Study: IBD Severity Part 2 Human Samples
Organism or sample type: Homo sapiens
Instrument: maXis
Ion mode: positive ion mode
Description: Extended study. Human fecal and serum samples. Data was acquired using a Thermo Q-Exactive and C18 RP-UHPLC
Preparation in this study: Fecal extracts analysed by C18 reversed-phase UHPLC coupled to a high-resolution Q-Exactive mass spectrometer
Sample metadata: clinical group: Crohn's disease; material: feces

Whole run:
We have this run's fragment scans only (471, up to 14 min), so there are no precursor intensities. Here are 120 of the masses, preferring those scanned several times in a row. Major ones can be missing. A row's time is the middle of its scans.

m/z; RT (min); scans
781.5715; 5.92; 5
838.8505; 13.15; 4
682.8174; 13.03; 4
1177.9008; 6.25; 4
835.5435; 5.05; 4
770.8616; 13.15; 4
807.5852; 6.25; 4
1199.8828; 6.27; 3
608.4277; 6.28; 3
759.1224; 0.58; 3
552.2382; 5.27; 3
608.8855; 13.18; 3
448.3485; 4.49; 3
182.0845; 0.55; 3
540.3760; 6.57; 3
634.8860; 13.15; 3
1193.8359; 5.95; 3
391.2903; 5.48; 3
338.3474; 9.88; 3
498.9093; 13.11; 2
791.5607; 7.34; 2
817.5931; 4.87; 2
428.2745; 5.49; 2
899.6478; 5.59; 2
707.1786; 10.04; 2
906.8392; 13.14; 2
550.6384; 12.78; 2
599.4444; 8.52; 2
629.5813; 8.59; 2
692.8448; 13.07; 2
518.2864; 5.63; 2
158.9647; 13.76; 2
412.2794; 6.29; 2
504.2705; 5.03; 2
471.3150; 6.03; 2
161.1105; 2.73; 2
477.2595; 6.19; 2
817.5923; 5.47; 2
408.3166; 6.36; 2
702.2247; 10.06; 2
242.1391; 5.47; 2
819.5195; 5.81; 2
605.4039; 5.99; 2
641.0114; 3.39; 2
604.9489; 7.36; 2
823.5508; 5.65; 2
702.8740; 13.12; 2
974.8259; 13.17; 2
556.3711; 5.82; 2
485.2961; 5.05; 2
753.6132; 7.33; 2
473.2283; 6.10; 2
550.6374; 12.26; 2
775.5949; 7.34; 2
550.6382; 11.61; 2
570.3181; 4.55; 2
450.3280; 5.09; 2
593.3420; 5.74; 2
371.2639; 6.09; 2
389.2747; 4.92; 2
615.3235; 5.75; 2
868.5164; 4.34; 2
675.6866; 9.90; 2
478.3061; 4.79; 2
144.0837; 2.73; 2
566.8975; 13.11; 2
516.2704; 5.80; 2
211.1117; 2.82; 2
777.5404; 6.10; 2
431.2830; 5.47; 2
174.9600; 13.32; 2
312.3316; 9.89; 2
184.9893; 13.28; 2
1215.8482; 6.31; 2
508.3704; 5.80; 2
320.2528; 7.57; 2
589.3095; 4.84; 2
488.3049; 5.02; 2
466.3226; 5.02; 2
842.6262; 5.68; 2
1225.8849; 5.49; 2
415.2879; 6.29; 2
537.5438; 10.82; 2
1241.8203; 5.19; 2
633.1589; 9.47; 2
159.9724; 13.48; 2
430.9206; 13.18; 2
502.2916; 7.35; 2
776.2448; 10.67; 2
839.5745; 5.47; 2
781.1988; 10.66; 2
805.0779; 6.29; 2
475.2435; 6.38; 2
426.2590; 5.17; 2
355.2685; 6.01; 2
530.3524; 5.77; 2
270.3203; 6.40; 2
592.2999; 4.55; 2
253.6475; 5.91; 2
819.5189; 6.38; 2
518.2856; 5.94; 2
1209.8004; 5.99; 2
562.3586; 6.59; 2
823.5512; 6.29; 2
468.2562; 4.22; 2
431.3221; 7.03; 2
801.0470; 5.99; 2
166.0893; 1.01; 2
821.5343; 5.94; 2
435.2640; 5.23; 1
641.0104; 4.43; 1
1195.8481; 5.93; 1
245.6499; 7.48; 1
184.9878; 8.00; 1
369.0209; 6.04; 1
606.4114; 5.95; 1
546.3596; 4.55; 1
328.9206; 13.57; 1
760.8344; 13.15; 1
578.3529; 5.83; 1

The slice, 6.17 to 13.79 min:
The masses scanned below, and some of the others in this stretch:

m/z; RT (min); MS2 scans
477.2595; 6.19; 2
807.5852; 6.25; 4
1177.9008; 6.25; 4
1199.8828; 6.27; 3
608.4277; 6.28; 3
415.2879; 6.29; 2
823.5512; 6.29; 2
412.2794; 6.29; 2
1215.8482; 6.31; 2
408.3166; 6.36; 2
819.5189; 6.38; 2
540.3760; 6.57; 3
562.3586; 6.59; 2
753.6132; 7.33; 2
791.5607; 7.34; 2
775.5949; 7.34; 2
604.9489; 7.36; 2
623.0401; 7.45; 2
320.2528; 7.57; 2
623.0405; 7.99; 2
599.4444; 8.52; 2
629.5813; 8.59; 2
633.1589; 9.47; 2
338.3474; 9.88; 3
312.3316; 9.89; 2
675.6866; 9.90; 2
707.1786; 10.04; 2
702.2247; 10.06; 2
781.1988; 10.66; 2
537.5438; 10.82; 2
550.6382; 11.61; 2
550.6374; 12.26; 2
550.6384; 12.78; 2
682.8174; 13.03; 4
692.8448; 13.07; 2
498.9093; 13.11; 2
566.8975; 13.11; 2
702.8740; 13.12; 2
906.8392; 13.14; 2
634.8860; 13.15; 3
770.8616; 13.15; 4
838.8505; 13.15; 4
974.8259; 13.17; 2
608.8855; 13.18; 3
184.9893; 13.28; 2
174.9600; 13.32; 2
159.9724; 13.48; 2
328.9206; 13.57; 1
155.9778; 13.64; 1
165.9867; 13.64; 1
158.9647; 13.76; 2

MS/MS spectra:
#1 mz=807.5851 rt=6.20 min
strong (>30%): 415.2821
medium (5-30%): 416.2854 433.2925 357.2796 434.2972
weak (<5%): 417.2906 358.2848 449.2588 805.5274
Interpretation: Tentative composition C48H80NaO8+. This scan alone may not settle the call.
Annotated peaks:
  357.2796: C24H37O2+
Possible structures for C24H40O4 [2M+Na]+ (probability):
  ChenoDeoxyCholic acid, CC(CCC(=O)O)C1CCC2C3C(O)CC4CC(O)CCC4(C)C3CCC12C (10%)
  Hyodeoxycholic acid, CC(CCC(=O)O)C1CCC2C3CC(O)C4CC(O)CCC4(C)C3CCC12C (4%)
  CC(CCC(=O)O)C1CCC2C3CCC4CC(O)CCC4(C)C3C(O)CC12C (3%)
  none of these (83%)

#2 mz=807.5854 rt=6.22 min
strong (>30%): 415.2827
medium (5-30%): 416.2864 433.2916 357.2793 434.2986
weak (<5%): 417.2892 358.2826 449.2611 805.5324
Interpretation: The ion is C48H80NaO8+. This scan alone may not settle the call.
Annotated peaks:
  357.2793: C24H37O2+

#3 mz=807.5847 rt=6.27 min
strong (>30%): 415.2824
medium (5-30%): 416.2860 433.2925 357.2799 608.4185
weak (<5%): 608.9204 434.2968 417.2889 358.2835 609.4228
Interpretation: The ion is C48H80NaO8+. Likely class: Steroids and steroid derivatives.
Annotated peaks:
  357.2799: C24H37O2+

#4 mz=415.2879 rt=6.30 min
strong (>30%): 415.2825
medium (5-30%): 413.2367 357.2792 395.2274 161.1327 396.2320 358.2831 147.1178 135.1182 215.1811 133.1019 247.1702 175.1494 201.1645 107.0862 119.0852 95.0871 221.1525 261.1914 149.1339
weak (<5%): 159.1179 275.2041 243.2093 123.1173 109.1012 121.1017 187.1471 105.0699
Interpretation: The ion is C24H40NaO4+.

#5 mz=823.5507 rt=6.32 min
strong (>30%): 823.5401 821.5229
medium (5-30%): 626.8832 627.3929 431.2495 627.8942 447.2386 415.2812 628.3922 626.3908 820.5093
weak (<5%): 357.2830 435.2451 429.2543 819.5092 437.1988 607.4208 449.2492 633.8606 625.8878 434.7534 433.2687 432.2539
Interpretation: Tentative composition C48H80KO8+. This ion alone may not settle the call.

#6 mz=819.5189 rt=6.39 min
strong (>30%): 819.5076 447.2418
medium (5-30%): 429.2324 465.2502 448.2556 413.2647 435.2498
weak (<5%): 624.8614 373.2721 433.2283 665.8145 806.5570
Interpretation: Tentative composition C48H76KO8+. This ion alone may not settle the call.
Annotated peaks:
  373.2721: C24H37O3+
  447.2418: C31H36K+
  465.2502: C25H37O8+
  819.5076: C48H76KO8+ precursor

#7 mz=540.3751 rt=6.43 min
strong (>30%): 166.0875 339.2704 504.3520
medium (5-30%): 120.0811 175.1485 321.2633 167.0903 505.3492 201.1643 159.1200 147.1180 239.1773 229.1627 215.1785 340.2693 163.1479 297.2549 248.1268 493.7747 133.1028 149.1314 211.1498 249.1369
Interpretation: Likely Phe-DCA, CC(CCC(=O)NC(Cc1ccccc1)C(=O)O)C1CCC2C3CCC4CC(O)CCC4(C)C3CC(O)C12C (C33H49NO5, [M+H]+).

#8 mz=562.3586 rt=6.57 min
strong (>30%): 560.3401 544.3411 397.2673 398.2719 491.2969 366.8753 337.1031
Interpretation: Comes out with scan 7, and together they fit one molecule, C33H49NO5, as [M+H]+ there and [M+Na]+ here. The ion is then C33H49NNaO5+.
Annotated peaks:
  337.1031: C18H18NaO5+
  544.3411: C33H47NNaO4+ (H2O lost)

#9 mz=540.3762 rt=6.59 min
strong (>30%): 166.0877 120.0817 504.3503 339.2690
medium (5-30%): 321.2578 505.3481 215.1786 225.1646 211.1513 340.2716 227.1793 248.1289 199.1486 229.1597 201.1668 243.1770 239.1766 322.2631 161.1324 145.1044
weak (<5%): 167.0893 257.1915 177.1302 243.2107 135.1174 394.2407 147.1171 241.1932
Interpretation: Likely Phe-DCA, CC(CCC(=O)NC(Cc1ccccc1)C(=O)O)C1CCC2C3CCC4CC(O)CCC4(C)C3CC(O)C12C (C33H49NO5, [M+H]+). Likely class: Steroids and steroid derivatives.
Annotated peaks:
  120.0817: C8H10N+ phenylalanine immonium
  135.1174: C10H15+
  147.1171: C11H15+
  161.1324: C12H17+
  199.1486: C15H19+
  215.1786: C16H23+
  225.1646: C17H21+
  227.1793: C17H23+
  229.1597: C16H21O+
  239.1766: C18H23+
  241.1932: C18H25+
  243.2107: C18H27+
  248.1289: C14H18NO3+ (*C(C)CCC(=O)NC(Cc1ccccc1)C(=O)O)
  257.1915: C18H25O+
  321.2578: C24H33+
  339.2690: C24H35O+
  504.3503: C33H46NO3+ (2 H2O lost)
Possible structures for C33H49NO5 [M+H]+ (probability):
  Phe-DCA, CC(CCC(=O)NC(Cc1ccccc1)C(=O)O)C1CCC2C3CCC4CC(O)CCC4(C)C3CC(O)C12C (72%)
  Phenylalanine conjugated chenodeoxycholic acid, CC(CCC(=O)NC(Cc1ccccc1)C(=O)O)C1CCC2C3C(O)CC4CC(O)CCC4(C)C3CCC12C (4%)
  none of these (24%)

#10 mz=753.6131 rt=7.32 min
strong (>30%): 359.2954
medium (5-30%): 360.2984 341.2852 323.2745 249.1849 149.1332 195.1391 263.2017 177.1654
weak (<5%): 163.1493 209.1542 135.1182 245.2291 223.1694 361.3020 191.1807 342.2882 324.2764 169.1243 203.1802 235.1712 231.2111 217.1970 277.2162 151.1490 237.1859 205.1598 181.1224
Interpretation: The ion is C48H81O6+. Likely class: Steroids and steroid derivatives.
Annotated peaks:
  149.1332: C11H17+
  191.1807: C14H23+
  195.1391: C12H19O2+
  209.1542: C13H21O2+
  223.1694: C14H23O2+
  249.1849: C16H25O2+
  263.2017: C17H27O2+
  323.2745: C24H35+
  341.2852: C24H37O+
  359.2954: C24H39O2+

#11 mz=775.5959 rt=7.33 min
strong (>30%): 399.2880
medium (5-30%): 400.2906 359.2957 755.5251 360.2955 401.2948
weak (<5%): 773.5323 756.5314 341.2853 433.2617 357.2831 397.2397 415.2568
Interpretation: The ion is C48H80NaO6+. Likely class: Steroids and steroid derivatives.
Annotated peaks:
  359.2957: C24H39O2+

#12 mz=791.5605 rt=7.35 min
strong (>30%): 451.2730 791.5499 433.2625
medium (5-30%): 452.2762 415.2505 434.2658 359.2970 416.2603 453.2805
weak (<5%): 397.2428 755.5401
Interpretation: The ion is C48H80KO6+. This ion alone may not settle the call.

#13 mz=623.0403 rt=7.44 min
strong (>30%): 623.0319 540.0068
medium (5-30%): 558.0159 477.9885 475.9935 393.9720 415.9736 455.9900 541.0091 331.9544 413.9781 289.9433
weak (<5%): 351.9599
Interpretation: Reads as inorganic or metal-containing ion. This scan alone may not settle the call.

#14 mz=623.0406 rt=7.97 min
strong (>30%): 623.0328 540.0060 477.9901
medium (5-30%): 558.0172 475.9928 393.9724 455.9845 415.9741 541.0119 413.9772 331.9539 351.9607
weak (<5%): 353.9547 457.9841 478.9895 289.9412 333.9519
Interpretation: Reads as inorganic or metal-containing ion. This scan alone may not settle the call.

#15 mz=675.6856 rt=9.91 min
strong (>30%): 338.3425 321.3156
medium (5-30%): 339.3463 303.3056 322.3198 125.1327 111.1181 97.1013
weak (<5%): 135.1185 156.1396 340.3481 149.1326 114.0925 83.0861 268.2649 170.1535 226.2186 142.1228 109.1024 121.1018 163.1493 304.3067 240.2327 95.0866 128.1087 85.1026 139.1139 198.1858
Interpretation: The ion is C44H87N2O2+. Likely class: Fatty Acyls.
Annotated peaks:
  97.1013: C7H13+
  125.1327: C9H17+
  303.3056: C22H39+
  321.3156: C22H41O+
  338.3425: C22H44NO+

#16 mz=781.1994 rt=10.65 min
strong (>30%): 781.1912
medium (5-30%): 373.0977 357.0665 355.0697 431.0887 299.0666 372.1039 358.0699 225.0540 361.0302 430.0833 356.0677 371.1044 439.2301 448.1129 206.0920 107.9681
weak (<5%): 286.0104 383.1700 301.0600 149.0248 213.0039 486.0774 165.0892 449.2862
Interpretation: Reads as siloxane background ion. This scan alone may not settle the call.

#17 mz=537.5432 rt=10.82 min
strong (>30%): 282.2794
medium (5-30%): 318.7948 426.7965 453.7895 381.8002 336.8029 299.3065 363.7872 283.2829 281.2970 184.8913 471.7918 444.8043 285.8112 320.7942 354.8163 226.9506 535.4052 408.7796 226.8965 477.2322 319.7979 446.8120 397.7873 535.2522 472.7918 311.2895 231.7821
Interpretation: The ion is C34H69N2O2+. This scan alone may not settle the call. Some main peaks are unassigned, so the spectrum may be mixed.

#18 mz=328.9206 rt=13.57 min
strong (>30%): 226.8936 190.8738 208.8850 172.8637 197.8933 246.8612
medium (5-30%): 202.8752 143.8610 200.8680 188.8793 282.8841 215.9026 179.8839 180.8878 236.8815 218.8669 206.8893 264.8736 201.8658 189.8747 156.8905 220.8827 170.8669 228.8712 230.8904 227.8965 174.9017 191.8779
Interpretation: Reads as inorganic or metal-containing ion.

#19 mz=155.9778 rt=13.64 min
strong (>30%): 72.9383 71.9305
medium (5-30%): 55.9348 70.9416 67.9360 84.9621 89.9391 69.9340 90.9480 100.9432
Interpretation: Reads as inorganic or metal-containing ion.

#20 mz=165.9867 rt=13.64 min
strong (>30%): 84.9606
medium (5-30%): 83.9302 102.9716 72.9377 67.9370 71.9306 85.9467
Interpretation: Reads as inorganic or metal-containing ion.

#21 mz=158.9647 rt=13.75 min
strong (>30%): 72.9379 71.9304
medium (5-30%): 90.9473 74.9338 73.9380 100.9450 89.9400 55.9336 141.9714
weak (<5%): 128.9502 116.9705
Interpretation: Reads as salt cluster ion.

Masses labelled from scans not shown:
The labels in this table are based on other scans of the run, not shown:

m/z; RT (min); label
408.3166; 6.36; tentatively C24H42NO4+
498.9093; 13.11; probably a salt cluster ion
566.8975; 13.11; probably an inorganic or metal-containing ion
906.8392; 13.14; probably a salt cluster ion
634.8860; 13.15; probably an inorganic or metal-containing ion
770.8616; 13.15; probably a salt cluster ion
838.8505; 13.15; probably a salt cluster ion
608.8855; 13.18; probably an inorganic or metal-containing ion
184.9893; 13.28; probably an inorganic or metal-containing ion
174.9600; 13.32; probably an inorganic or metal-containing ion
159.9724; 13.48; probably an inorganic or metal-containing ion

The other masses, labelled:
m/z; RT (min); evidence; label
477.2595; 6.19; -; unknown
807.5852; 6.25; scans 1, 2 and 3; tentatively C48H80NaO8+
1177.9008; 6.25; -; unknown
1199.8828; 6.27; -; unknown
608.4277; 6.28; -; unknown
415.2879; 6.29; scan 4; probably C24H40NaO4+
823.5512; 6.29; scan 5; tentatively C48H80KO8+
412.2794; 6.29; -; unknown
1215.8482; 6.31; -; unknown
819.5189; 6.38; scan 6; tentatively C48H76KO8+
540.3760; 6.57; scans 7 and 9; likely Phe-DCA, C33H49NO5 [M+H]+
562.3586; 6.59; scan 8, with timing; probably [M+Na]+ of the molecule that gives 540.3760 (likely Phe-DCA)
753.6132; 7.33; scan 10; C48H81O6+
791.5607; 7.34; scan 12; probably C48H80KO6+
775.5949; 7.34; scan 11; C48H80NaO6+
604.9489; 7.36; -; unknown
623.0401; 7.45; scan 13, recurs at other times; probably an inorganic or metal-containing ion (perhaps background, or a peak's tail)
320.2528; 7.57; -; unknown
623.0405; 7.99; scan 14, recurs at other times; probably an inorganic or metal-containing ion (perhaps background, or a peak's tail)
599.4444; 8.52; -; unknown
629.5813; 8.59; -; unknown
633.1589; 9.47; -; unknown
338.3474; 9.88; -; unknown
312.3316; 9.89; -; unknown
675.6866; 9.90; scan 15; C44H87N2O2+
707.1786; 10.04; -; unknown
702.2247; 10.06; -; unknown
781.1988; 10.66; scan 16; probably a siloxane background ion
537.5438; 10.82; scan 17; probably C34H69N2O2+ (the spectrum may be mixed)
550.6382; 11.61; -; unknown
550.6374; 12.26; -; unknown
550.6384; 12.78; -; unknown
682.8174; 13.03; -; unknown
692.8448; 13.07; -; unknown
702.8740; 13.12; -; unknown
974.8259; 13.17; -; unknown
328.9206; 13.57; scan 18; probably an inorganic or metal-containing ion
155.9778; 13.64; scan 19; probably an inorganic or metal-containing ion
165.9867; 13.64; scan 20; probably an inorganic or metal-containing ion
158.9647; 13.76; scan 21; probably a salt cluster ion

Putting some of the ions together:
- At 6.57 min, 2 masses probably come from one molecule, likely Phe-DCA (C33H49NO5): 540.3760 [M+H]+ and 562.3586 [M+Na]+.